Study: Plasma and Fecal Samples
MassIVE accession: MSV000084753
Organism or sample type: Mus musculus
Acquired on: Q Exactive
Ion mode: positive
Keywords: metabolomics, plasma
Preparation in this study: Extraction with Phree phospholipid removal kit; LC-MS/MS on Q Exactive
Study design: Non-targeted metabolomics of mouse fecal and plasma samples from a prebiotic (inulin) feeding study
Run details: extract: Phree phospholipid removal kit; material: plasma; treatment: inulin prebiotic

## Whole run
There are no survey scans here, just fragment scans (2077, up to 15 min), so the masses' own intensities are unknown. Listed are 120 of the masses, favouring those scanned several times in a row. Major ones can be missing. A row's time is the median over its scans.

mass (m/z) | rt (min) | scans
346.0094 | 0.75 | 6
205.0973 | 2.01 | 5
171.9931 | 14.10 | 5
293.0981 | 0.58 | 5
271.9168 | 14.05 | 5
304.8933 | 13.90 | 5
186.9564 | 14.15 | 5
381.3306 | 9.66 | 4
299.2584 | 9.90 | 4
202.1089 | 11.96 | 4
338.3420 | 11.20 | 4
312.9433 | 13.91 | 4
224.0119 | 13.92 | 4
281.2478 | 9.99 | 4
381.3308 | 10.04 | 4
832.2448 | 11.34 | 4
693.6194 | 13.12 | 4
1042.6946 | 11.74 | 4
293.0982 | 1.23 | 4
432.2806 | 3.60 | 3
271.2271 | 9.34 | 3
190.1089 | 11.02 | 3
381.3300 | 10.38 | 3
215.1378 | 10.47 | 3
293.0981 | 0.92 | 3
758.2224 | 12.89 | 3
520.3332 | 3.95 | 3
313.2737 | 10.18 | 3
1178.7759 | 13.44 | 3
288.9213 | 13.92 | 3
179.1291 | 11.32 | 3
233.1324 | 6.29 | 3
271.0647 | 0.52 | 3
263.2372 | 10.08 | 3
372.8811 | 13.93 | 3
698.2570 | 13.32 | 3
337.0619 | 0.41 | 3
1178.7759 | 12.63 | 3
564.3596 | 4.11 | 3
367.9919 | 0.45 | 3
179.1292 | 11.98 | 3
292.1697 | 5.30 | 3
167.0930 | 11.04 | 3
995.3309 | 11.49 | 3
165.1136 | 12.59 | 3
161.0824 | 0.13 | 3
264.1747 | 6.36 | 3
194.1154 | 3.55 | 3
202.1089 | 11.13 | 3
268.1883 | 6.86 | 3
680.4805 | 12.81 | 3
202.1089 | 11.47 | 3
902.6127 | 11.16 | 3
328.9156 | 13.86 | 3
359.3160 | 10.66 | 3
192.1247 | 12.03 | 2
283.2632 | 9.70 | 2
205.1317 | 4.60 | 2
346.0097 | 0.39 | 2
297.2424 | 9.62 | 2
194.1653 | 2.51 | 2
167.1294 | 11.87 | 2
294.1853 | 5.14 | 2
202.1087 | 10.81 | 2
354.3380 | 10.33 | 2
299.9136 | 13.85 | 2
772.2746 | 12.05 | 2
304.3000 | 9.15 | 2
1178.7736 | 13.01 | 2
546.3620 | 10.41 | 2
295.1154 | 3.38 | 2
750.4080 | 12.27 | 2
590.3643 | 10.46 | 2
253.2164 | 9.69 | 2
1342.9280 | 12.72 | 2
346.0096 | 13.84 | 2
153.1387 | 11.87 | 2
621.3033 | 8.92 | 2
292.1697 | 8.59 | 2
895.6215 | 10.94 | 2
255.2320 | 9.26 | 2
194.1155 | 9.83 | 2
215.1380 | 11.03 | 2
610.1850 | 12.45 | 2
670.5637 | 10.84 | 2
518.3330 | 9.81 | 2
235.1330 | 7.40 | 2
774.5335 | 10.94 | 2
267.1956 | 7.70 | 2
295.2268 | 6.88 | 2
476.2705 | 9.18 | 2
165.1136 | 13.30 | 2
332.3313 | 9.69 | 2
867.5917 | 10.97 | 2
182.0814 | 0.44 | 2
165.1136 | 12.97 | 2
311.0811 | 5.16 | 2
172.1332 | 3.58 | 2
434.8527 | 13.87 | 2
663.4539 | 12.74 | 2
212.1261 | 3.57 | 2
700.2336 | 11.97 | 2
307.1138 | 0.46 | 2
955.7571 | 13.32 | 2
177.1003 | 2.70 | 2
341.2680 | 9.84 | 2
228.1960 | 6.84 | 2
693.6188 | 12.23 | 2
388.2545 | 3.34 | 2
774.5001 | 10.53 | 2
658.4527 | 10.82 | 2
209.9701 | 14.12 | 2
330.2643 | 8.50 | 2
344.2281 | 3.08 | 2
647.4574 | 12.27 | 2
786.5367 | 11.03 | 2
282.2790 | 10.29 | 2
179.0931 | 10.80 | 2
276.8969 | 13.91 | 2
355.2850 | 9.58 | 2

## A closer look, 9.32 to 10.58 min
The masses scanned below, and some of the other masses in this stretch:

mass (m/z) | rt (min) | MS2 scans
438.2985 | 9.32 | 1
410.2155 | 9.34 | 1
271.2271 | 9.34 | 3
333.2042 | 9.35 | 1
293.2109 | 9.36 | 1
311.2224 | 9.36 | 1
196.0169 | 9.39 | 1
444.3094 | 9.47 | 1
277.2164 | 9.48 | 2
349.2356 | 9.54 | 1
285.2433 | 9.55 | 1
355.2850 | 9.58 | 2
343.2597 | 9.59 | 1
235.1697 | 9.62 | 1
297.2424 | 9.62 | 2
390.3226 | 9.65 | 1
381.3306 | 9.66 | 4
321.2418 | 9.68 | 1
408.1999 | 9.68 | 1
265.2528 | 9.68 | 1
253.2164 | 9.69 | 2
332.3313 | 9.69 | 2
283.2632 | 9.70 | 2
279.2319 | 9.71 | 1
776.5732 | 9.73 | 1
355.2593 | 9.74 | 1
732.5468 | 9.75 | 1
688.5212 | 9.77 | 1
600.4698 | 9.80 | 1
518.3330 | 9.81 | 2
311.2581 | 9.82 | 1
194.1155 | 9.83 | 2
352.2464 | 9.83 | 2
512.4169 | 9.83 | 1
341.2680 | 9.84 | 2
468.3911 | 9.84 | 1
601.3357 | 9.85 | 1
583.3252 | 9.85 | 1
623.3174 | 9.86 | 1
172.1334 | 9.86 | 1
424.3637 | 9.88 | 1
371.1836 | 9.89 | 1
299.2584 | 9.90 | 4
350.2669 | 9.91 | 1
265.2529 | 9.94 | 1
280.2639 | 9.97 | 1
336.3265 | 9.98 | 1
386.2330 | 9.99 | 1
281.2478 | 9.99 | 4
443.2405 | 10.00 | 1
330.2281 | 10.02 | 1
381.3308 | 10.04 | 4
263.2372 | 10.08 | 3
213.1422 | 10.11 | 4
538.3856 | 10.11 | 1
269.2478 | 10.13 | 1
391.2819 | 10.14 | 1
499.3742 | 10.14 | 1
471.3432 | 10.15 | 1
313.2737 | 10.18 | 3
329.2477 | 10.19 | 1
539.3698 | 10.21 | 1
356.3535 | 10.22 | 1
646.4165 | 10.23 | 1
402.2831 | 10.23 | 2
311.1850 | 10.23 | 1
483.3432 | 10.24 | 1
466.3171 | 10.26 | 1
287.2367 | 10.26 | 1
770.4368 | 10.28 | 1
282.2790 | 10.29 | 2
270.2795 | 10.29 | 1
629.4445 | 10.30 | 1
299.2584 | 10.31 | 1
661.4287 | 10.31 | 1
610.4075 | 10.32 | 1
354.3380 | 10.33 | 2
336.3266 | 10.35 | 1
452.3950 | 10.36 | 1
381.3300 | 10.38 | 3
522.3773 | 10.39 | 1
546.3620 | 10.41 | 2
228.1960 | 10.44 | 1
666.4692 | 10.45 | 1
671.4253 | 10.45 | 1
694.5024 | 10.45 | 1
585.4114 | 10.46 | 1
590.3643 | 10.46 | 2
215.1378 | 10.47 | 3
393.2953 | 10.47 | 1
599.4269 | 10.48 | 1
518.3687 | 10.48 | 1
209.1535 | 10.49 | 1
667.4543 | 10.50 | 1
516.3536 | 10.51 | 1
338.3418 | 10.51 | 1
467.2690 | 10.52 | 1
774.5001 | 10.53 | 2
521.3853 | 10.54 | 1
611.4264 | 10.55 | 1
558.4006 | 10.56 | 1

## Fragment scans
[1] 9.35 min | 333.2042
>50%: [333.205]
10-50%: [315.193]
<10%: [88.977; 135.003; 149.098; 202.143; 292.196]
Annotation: Tentative composition C18H30NaO4+. This scan alone may not settle the call. (p = 0.74)

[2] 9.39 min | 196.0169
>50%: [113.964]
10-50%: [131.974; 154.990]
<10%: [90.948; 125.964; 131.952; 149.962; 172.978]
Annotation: Reads as inorganic or metal-containing ion. (p = 0.80)

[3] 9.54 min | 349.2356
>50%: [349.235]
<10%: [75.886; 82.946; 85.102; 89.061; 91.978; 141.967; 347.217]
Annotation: Tentative composition C19H34NaO4+. Another ion of the same compound would help confirm this.

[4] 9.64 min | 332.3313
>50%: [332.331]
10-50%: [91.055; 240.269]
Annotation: Assigned ions: 240.269 C16H34N+, 91.055 C7H7+. Benzyl-dimethyl-tetradecylammonium, CCCCCCCCCCCCCC[N+](C)(C)Cc1ccccc1 or a close isomer (C23H42N, [M]+). (p = 0.97) Class: Benzene and substituted derivatives.

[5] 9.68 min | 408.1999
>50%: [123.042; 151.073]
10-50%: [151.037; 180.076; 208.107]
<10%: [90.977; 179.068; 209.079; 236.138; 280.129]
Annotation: Tentative formulas, best first: C19H31NNaO7+ 0.37.

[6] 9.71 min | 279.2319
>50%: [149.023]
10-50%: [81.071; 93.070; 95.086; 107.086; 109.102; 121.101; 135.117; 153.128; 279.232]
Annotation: Peaks explained: 95.086 C7H11+, 81.071 C6H9+. Composition C18H31O2+; not identified further. (p = 1.00) Class: Fatty Acyls.

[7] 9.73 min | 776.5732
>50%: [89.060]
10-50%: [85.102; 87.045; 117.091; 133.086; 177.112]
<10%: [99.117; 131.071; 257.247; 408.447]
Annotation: Peaks explained: 133.086 C6H13O3+, 89.060 C4H9O2+, 87.045 C4H7O2+, 85.102 C6H13+. Tentative composition C38H82NO14+. (p = 0.50). Class: Organooxygen compounds.
Ranked candidates for C38H78O14 [M+NH4]+:
- 42% CCCCCCCCCCCCOCCOCCOCCOCCOCCOCCOCCOCCOCCOCCOCCOCCOCCO
- 58% none of these

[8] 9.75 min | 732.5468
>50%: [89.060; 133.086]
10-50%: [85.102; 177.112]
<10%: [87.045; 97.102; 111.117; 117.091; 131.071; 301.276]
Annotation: Assigned product ions: 133.086 C6H13O3+, 89.060 C4H9O2+. [M+NH4]+ of C36H74O13; a weak lead is CCCCCCCCCCCCOCCOCCOCCOCCOCCOCCOCCOCCOCCOCCOCCOCCO or something close to it. (p = 0.55) Class: Organooxygen compounds.

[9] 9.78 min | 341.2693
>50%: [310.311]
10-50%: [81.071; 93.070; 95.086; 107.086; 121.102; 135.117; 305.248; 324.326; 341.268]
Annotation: Assigned ions: 305.248 C20H33O2+, 121.102 C9H13+, 95.086 C7H11+. Composition C20H37O4+; not identified further.

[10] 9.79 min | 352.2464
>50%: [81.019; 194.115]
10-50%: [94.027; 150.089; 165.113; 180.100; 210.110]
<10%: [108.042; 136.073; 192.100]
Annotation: Assigned product ions: 194.115 C9H17NNaO2+, 165.113 C7H17O4+. Ion C18H35NNaO4+, likely [M+Na]+ of C18H35NO4; structure open. (p = 0.78).
Ranked candidates for C18H35NO4 [M+Na]+:
- 19% CCCCCCCCC1OOC(CCCCCCCC(N)=O)O1 (in silico)
- 81% none of these

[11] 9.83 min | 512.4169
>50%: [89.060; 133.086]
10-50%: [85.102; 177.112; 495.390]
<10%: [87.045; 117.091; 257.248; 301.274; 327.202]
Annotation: Fragment formulas: 133.086 C6H13O3+, 89.060 C4H9O2+. Likely Dodecylheptaglycol, CCCCCCCCCCCCOCCOCCOCCOCCOCCOCCOCCO or a close isomer (C26H54O8, [M+NH4]+). (p = 0.70) Class: Organooxygen compounds.

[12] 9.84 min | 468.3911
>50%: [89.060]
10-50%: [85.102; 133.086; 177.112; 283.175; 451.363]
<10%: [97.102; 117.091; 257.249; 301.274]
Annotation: Assigned ions: 451.363 C24H51O7+, 283.175 C12H27O7+. Ion C24H54NO7+, likely [M+NH4]+ of C24H50O7; structure open. (p = 0.82). Class: Organooxygen compounds.
Ranked candidates for C24H50O7 [M+NH4]+:
- 38% Hexaethylene glycol monododecyl ether, CCCCCCCCCCCCOCCOCCOCCOCCOCCOCCO
- 5% CCCCCCCCCCC(C)OCCOCCOCCOCCOCCOCCO (in silico)
- 57% none of these

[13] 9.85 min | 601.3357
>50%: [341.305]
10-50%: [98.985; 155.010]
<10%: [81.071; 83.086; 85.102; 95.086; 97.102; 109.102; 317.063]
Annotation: Probably LPI 18:0, C27H53O12P, as [M+H]+. (p = 0.76)

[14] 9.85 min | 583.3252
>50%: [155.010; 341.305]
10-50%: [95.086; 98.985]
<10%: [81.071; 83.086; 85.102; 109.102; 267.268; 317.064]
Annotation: Appears at about the same time as scan 13, and the two masses fit one molecule, C27H53O12P, as [M+H]+ there and [M+H-H2O]+ here. Assigned ions: 341.305 C21H41O3+, 155.010 C3H8O5P+, 98.985 H4O4P+, 95.086 C7H11+. Probably LPI 18:0, C27H53O12P, as [M+H-H2O]+. (p = 0.80)

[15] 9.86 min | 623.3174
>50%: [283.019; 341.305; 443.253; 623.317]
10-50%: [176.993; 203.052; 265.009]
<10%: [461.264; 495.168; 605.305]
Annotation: Comes out with scan 13, and the two masses fit one molecule, C27H53O12P, as [M+H]+ there and [M+Na]+ here. Peaks explained: 443.253 C21H41NaO6P+, 283.019 C6H13NaO9P+. Probably LPI 18:0, C27H53O12P, as [M+Na]+. (p = 0.73)

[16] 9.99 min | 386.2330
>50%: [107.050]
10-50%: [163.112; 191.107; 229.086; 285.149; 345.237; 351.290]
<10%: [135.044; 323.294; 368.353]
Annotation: Assigned ions: 229.086 C14H13O3+, 191.107 C12H15O2+, 107.050 C7H7O+. Ion C23H32NO4+, likely [M+NH4]+ of C23H28O4; structure open. (p = 0.87). Class: Benzene and substituted derivatives.
Ranked candidates for C23H28O4 [M+NH4]+:
- 12% CC(C)(C)c1cc(C=O)cc(Cc2cc(C=O)cc(C(C)(C)C)c2O)c1O
- 3% CC(C)(C)c1cc(Cc2ccc(OC=O)c(C(C)(C)C)c2)ccc1OC=O (in silico)
- 85% none of these

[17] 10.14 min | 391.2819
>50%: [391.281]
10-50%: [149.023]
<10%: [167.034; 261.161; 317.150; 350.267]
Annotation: Tentative composition C22H40NaO4+.

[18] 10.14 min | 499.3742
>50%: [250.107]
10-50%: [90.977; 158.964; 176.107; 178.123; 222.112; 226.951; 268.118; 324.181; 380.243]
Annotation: No annotation.

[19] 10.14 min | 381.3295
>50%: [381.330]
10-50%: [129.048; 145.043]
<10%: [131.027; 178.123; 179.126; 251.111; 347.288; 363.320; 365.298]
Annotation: Mass differences fit H2O to 363.320.

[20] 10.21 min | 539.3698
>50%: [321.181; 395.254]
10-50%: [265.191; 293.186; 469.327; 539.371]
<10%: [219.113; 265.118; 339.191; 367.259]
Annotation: Tentative formulas, best first: C29H51N2O7+ 0.72. If C29H51N2O7+: fragment formulas: 395.254 C21H35N2O5+, 321.181 C17H25N2O4+.

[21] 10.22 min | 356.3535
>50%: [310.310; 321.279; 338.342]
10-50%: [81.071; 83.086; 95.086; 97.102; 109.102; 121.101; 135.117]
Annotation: Tentative composition C22H46NO2+. Another ion of the same compound would help confirm this. (p = 0.83)

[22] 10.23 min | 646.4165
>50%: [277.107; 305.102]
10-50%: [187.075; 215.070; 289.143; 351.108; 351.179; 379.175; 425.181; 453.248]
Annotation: No confident match or formula.

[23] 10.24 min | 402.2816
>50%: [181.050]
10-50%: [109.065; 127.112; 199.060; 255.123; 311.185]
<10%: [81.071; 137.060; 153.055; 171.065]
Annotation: Fragments with one fitting formula: 153.055 C8H9O3+, 127.112 C8H15O+, 109.065 C7H9O+.

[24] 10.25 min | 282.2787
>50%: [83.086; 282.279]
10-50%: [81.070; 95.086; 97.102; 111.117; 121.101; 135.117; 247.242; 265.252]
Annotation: Assigned product ions: 97.102 C7H13+, 83.086 C6H11+. A weak lead: FA 18:1 amide, C18H35NO, [M+H]+. (p = 0.52)

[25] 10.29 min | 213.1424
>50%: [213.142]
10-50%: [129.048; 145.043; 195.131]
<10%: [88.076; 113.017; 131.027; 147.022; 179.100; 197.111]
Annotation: Mass differences fit H2O to 195.131.

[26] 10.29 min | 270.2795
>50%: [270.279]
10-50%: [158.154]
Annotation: Composition C17H36NO+; not identified further. This scan alone may not settle the call. (p = 0.96).
Ranked candidates for C17H35NO [M+H]+:
- 15% 7-methyl-N-octyloctanamide, CCCCCCCCNC(=O)CCCCCC(C)C
- 7% N-octylnonanamide, CCCCCCCCNC(=O)CCCCCCCC
- 7% Capsi-amide, CC(=O)NCCCCCCCCCCCCC(C)C
- 4% N-dodecylpentanamide, CCCCCCCCCCCCNC(=O)CCCC
- 67% none of these

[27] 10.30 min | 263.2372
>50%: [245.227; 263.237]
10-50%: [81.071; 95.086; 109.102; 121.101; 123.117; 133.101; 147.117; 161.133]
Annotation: Assigned product ions: 245.227 C18H29+, 109.102 C8H13+, 95.086 C7H11+, 81.071 C6H9+. A weak lead: FA 18:2, C18H32O2, [M+H-H2O]+. (p = 0.68)

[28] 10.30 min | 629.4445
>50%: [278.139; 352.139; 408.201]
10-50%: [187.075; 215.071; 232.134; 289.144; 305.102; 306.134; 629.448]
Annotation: No annotation.

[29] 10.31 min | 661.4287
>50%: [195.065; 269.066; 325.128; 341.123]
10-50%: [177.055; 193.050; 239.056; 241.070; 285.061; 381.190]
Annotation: Tentative formulas, best first: C36H62NaO9+ 0.25.

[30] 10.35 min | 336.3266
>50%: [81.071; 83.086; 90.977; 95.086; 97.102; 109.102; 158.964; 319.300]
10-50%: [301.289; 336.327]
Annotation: Fragment formulas: 319.300 C22H39O+, 109.102 C8H13+, 97.102 C7H13+, 95.086 C7H11+, 83.086 C6H11+, 81.071 C6H9+. A weak lead: FA 22:2 amide, C22H41NO, [M+H]+. (p = 0.75)

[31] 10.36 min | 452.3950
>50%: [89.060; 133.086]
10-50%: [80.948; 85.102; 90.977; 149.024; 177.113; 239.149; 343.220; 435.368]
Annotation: Peaks explained: 435.368 C24H51O6+, 239.149 C10H23O6+. [M+NH4]+ of C24H50O6; a weak lead is CCCCCCCCCCCCCCOCCOCCOCCOCCOCCO or something close to it. (p = 0.51) Class: Organooxygen compounds.

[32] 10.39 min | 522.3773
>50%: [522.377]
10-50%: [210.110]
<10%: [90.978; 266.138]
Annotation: Fragment formulas: 266.138 C12H21NNaO4+, 210.110 C9H17NNaO3+. Tentative composition C28H53NNaO6+. (p = 0.75)

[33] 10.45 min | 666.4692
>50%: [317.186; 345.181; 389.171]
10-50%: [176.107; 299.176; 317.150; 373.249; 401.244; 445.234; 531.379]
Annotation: Fragments: 345.181 C19H25N2O4+, 317.186 C18H25N2O3+, 317.150 C17H21N2O4+. Tentative composition C36H64N3O8+. (p = 0.63)

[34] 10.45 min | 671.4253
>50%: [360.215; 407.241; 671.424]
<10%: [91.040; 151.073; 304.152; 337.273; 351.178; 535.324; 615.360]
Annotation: Tentative formulas, best first: C36H60N2NaO8+ 0.23.

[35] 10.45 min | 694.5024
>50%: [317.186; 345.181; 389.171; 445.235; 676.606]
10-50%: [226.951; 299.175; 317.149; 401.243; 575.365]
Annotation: Not annotated.

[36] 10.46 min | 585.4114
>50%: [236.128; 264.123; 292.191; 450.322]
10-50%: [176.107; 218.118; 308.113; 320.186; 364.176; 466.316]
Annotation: Tentative formulas, best first: C31H57N2O8+ 0.58. If C31H57N2O8+: fragments: 450.322 C26H44NO5+, 308.113 C15H18NO6+, 292.191 C17H26NO3+, 264.123 C14H18NO4+, 236.128 C13H18NO3+, 218.118 C13H16NO2+.

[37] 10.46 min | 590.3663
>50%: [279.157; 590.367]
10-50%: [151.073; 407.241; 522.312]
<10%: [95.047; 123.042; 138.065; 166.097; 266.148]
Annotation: Tentative formulas, best first: C31H53NNaO8+ 0.29.

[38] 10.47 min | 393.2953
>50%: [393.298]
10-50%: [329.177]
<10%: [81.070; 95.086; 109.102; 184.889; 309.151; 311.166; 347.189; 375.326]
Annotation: Fragments with one fitting formula: 109.102 C8H13+, 95.086 C7H11+, 81.070 C6H9+.

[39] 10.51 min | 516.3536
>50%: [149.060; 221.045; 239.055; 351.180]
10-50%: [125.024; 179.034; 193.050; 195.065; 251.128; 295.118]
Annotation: Peaks explained: 239.055 C11H11O6+, 221.045 C11H9O5+, 149.060 C9H9O2+, 125.024 C6H5O3+. Ion C27H50NO8+, likely [M+NH4]+ of C27H46O8; structure open. (p = 0.89)

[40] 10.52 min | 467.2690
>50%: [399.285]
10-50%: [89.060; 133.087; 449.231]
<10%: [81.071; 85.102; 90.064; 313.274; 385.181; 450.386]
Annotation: Fragments with one fitting formula: 133.087 C6H13O3+, 89.060 C4H9O2+.

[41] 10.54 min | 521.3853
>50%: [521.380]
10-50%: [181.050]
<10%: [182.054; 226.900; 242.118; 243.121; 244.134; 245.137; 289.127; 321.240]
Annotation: Unknown.

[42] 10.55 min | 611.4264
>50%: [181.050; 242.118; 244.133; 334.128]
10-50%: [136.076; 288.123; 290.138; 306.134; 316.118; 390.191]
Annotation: Fragments with one fitting formula: 136.076 C8H10NO+.

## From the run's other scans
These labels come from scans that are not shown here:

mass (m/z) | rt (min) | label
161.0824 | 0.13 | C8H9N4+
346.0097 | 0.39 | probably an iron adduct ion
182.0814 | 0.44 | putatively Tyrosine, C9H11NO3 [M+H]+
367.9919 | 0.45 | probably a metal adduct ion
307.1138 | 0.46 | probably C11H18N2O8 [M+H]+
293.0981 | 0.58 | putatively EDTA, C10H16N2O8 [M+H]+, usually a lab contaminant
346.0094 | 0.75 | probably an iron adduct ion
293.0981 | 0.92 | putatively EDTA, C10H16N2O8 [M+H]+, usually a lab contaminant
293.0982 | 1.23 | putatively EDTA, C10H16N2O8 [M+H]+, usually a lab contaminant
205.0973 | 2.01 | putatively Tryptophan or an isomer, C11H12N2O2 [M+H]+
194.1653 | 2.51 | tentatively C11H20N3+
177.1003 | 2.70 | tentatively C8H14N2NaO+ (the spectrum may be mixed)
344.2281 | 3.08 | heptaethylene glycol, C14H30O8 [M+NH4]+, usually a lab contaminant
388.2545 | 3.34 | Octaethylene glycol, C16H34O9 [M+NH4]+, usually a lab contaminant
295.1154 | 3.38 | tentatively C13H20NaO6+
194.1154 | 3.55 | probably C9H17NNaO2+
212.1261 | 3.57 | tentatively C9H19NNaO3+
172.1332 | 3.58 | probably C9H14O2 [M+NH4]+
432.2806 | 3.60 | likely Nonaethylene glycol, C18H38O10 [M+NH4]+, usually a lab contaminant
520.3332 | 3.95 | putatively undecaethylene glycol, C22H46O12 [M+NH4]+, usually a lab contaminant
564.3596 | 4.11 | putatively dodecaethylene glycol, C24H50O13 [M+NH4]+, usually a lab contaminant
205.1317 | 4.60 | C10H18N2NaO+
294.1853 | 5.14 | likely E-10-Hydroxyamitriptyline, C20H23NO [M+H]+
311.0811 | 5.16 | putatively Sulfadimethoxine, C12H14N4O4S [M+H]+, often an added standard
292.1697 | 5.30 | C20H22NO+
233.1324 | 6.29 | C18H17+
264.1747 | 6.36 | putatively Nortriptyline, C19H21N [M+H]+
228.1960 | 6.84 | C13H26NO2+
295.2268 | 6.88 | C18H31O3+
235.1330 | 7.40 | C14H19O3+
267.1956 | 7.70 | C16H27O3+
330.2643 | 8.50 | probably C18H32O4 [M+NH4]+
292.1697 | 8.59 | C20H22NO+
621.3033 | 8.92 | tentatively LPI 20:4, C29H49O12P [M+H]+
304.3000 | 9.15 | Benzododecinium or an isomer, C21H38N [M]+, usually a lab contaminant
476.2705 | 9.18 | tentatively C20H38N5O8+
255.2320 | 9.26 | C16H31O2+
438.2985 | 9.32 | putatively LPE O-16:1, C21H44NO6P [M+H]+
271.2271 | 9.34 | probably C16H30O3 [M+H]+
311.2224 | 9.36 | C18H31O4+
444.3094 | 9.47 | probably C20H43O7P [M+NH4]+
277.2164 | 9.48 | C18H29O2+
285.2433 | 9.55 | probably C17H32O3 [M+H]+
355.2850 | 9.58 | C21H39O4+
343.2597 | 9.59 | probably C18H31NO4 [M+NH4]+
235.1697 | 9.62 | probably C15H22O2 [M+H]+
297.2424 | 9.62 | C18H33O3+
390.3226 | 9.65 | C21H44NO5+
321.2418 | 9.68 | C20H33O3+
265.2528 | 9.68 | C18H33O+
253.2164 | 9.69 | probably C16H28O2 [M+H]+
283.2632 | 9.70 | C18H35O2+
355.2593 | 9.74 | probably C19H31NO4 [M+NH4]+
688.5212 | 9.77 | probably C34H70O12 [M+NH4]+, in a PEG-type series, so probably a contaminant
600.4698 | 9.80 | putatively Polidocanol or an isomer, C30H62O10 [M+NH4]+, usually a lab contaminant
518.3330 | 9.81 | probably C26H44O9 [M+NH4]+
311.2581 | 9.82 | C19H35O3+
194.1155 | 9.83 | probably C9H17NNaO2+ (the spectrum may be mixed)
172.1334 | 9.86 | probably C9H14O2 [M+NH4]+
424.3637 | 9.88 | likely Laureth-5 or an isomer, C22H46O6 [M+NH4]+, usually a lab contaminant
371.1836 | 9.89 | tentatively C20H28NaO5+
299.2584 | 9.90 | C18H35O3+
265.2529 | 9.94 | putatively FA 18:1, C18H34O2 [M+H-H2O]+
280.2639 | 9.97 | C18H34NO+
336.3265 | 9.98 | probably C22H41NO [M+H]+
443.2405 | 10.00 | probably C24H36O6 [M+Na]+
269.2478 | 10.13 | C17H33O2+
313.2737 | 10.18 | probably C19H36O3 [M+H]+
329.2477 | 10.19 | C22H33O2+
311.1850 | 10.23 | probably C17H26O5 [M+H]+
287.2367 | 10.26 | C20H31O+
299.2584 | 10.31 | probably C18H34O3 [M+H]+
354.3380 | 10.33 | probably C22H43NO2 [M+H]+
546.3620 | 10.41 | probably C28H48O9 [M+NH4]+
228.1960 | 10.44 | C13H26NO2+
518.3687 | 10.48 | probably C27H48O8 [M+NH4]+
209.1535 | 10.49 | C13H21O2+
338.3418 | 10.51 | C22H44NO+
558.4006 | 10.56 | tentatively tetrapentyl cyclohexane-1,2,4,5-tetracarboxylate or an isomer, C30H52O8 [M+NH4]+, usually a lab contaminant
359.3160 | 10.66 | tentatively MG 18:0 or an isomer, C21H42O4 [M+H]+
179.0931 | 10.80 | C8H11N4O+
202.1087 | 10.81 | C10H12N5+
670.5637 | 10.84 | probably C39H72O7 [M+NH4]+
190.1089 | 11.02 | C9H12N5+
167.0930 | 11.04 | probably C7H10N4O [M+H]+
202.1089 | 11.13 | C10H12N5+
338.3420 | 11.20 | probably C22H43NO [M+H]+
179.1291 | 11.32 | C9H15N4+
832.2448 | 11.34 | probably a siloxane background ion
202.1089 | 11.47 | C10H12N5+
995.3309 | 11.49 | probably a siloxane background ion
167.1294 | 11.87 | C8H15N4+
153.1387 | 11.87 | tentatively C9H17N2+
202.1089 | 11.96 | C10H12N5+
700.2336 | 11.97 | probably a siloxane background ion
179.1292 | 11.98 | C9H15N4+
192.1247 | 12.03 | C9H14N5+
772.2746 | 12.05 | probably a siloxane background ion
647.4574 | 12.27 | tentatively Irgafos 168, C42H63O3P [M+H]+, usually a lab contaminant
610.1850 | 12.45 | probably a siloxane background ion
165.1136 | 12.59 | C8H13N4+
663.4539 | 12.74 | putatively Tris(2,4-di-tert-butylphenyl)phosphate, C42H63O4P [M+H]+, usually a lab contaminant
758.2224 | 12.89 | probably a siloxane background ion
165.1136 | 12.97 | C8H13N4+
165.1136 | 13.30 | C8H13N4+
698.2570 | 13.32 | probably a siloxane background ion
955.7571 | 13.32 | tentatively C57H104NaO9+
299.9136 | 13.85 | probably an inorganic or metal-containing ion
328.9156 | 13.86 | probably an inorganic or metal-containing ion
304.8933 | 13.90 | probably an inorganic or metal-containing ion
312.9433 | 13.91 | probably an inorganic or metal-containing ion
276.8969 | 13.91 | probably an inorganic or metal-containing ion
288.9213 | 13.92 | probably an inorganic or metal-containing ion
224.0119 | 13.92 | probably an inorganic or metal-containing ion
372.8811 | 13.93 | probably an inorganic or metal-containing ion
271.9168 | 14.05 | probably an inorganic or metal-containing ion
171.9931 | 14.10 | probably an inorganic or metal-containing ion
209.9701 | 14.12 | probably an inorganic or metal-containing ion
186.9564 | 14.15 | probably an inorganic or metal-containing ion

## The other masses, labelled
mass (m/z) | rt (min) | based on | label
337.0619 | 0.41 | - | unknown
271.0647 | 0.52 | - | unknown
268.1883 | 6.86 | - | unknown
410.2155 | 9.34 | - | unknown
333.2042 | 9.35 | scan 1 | tentatively C18H30NaO4+
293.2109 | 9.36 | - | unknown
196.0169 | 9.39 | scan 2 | probably an inorganic or metal-containing ion
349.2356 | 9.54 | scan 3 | tentatively C19H34NaO4+
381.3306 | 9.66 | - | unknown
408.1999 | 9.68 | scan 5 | unknown
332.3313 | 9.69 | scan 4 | Benzyl-dimethyl-tetradecylammonium or an isomer, C23H42N [M]+, usually a lab contaminant
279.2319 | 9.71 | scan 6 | C18H31O2+
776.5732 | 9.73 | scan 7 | tentatively C38H82NO14+, in a PEG-type series, so probably a contaminant
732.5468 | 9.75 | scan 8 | tentatively CCCCCCCCCCCCOCCOCCOCCOCCOCCOCCOCCOCCOCCOCCOCCOCCO or an isomer, C36H74O13 [M+NH4]+, usually a lab contaminant
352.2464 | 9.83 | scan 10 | probably C18H35NO4 [M+Na]+
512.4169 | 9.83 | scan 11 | likely Dodecylheptaglycol or an isomer, C26H54O8 [M+NH4]+, usually a lab contaminant
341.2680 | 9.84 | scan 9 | probably C20H37O4+
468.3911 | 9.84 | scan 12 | probably C24H50O7 [M+NH4]+, in a PEG-type series, so probably a contaminant
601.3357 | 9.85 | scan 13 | likely LPI 18:0, C27H53O12P [M+H]+
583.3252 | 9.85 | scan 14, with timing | probably [M+H-H2O]+ of the molecule that gives 601.3357 (likely LPI 18:0)
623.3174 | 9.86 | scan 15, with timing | probably [M+Na]+ of the molecule that gives 601.3357 (likely LPI 18:0)
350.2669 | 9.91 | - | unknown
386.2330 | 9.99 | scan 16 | probably C23H28O4 [M+NH4]+
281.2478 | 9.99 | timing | probably [M+H]+ of the molecule that gives 263.2372 (tentatively FA 18:2)
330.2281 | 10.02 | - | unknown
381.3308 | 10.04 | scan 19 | unknown
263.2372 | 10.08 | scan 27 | tentatively FA 18:2, C18H32O2 [M+H-H2O]+
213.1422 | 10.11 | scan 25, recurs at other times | unknown (perhaps background, or a peak's tail)
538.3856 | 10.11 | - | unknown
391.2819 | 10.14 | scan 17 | tentatively C22H40NaO4+
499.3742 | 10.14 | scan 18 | unknown
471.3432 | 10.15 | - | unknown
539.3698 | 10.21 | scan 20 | unknown
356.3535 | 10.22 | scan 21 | tentatively C22H46NO2+
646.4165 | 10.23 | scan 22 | unknown
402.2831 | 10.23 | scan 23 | unknown
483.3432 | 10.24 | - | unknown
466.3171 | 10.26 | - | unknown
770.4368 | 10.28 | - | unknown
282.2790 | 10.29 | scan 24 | tentatively FA 18:1 amide, C18H35NO [M+H]+, usually a lab contaminant
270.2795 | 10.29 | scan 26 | probably C17H36NO+
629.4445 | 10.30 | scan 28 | unknown
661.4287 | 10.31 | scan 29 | unknown
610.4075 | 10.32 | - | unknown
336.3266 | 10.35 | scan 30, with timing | tentatively FA 22:2 amide, C22H41NO [M+H]+, usually a lab contaminant, though it may just be [M+H-H2O]+ of the molecule that gives 354.3380 (C22H43NO2)
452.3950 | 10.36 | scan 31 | tentatively CCCCCCCCCCCCCCOCCOCCOCCOCCOCCO or an isomer, C24H50O6 [M+NH4]+, usually a lab contaminant
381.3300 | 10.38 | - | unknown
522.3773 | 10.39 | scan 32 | tentatively C28H53NNaO6+
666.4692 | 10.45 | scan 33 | tentatively C36H64N3O8+
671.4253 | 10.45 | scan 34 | unknown
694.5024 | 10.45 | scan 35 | unknown
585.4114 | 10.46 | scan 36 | unknown
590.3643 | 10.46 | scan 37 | unknown
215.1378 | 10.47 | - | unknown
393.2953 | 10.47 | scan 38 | unknown
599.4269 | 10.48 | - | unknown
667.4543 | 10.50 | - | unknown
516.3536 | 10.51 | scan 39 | probably C27H46O8 [M+NH4]+
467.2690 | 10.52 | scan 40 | unknown
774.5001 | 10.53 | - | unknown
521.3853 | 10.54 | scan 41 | unknown
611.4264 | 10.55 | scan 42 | unknown
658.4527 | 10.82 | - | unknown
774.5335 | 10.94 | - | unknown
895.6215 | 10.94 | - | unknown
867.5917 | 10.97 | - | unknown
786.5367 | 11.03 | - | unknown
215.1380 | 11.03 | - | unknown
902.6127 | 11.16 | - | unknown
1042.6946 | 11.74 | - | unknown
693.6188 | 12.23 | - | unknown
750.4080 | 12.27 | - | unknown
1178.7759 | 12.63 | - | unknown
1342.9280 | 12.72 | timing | probably [2M+NH4]+ of the molecule that gives 663.4539 (putatively Tris(2,4-di-tert-butylphenyl)phosphate), usually a lab contaminant
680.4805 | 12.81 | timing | probably [M+NH4]+ of the molecule that gives 663.4539 (putatively Tris(2,4-di-tert-butylphenyl)phosphate), usually a lab contaminant
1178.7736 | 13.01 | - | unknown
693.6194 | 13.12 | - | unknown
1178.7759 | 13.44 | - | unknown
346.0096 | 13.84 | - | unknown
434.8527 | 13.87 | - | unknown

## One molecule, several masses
- At 9.85 min, 3 masses probably come from one molecule, likely LPI 18:0 (C27H53O12P): 601.3357 [M+H]+, 623.3174 [M+Na]+ and 583.3252 [M+H-H2O]+.
- At 10.08 min, 2 masses probably come from one molecule, tentatively FA 18:2 (C18H32O2): 263.2372 [M+H-H2O]+ and 281.2478 [M+H]+.
- At 12.74 min, 3 masses probably come from one molecule, putatively Tris(2,4-di-tert-butylphenyl)phosphate (C42H63O4P), usually a lab contaminant: 663.4539 [M+H]+, 680.4805 [M+NH4]+ and 1342.9280 [2M+NH4]+.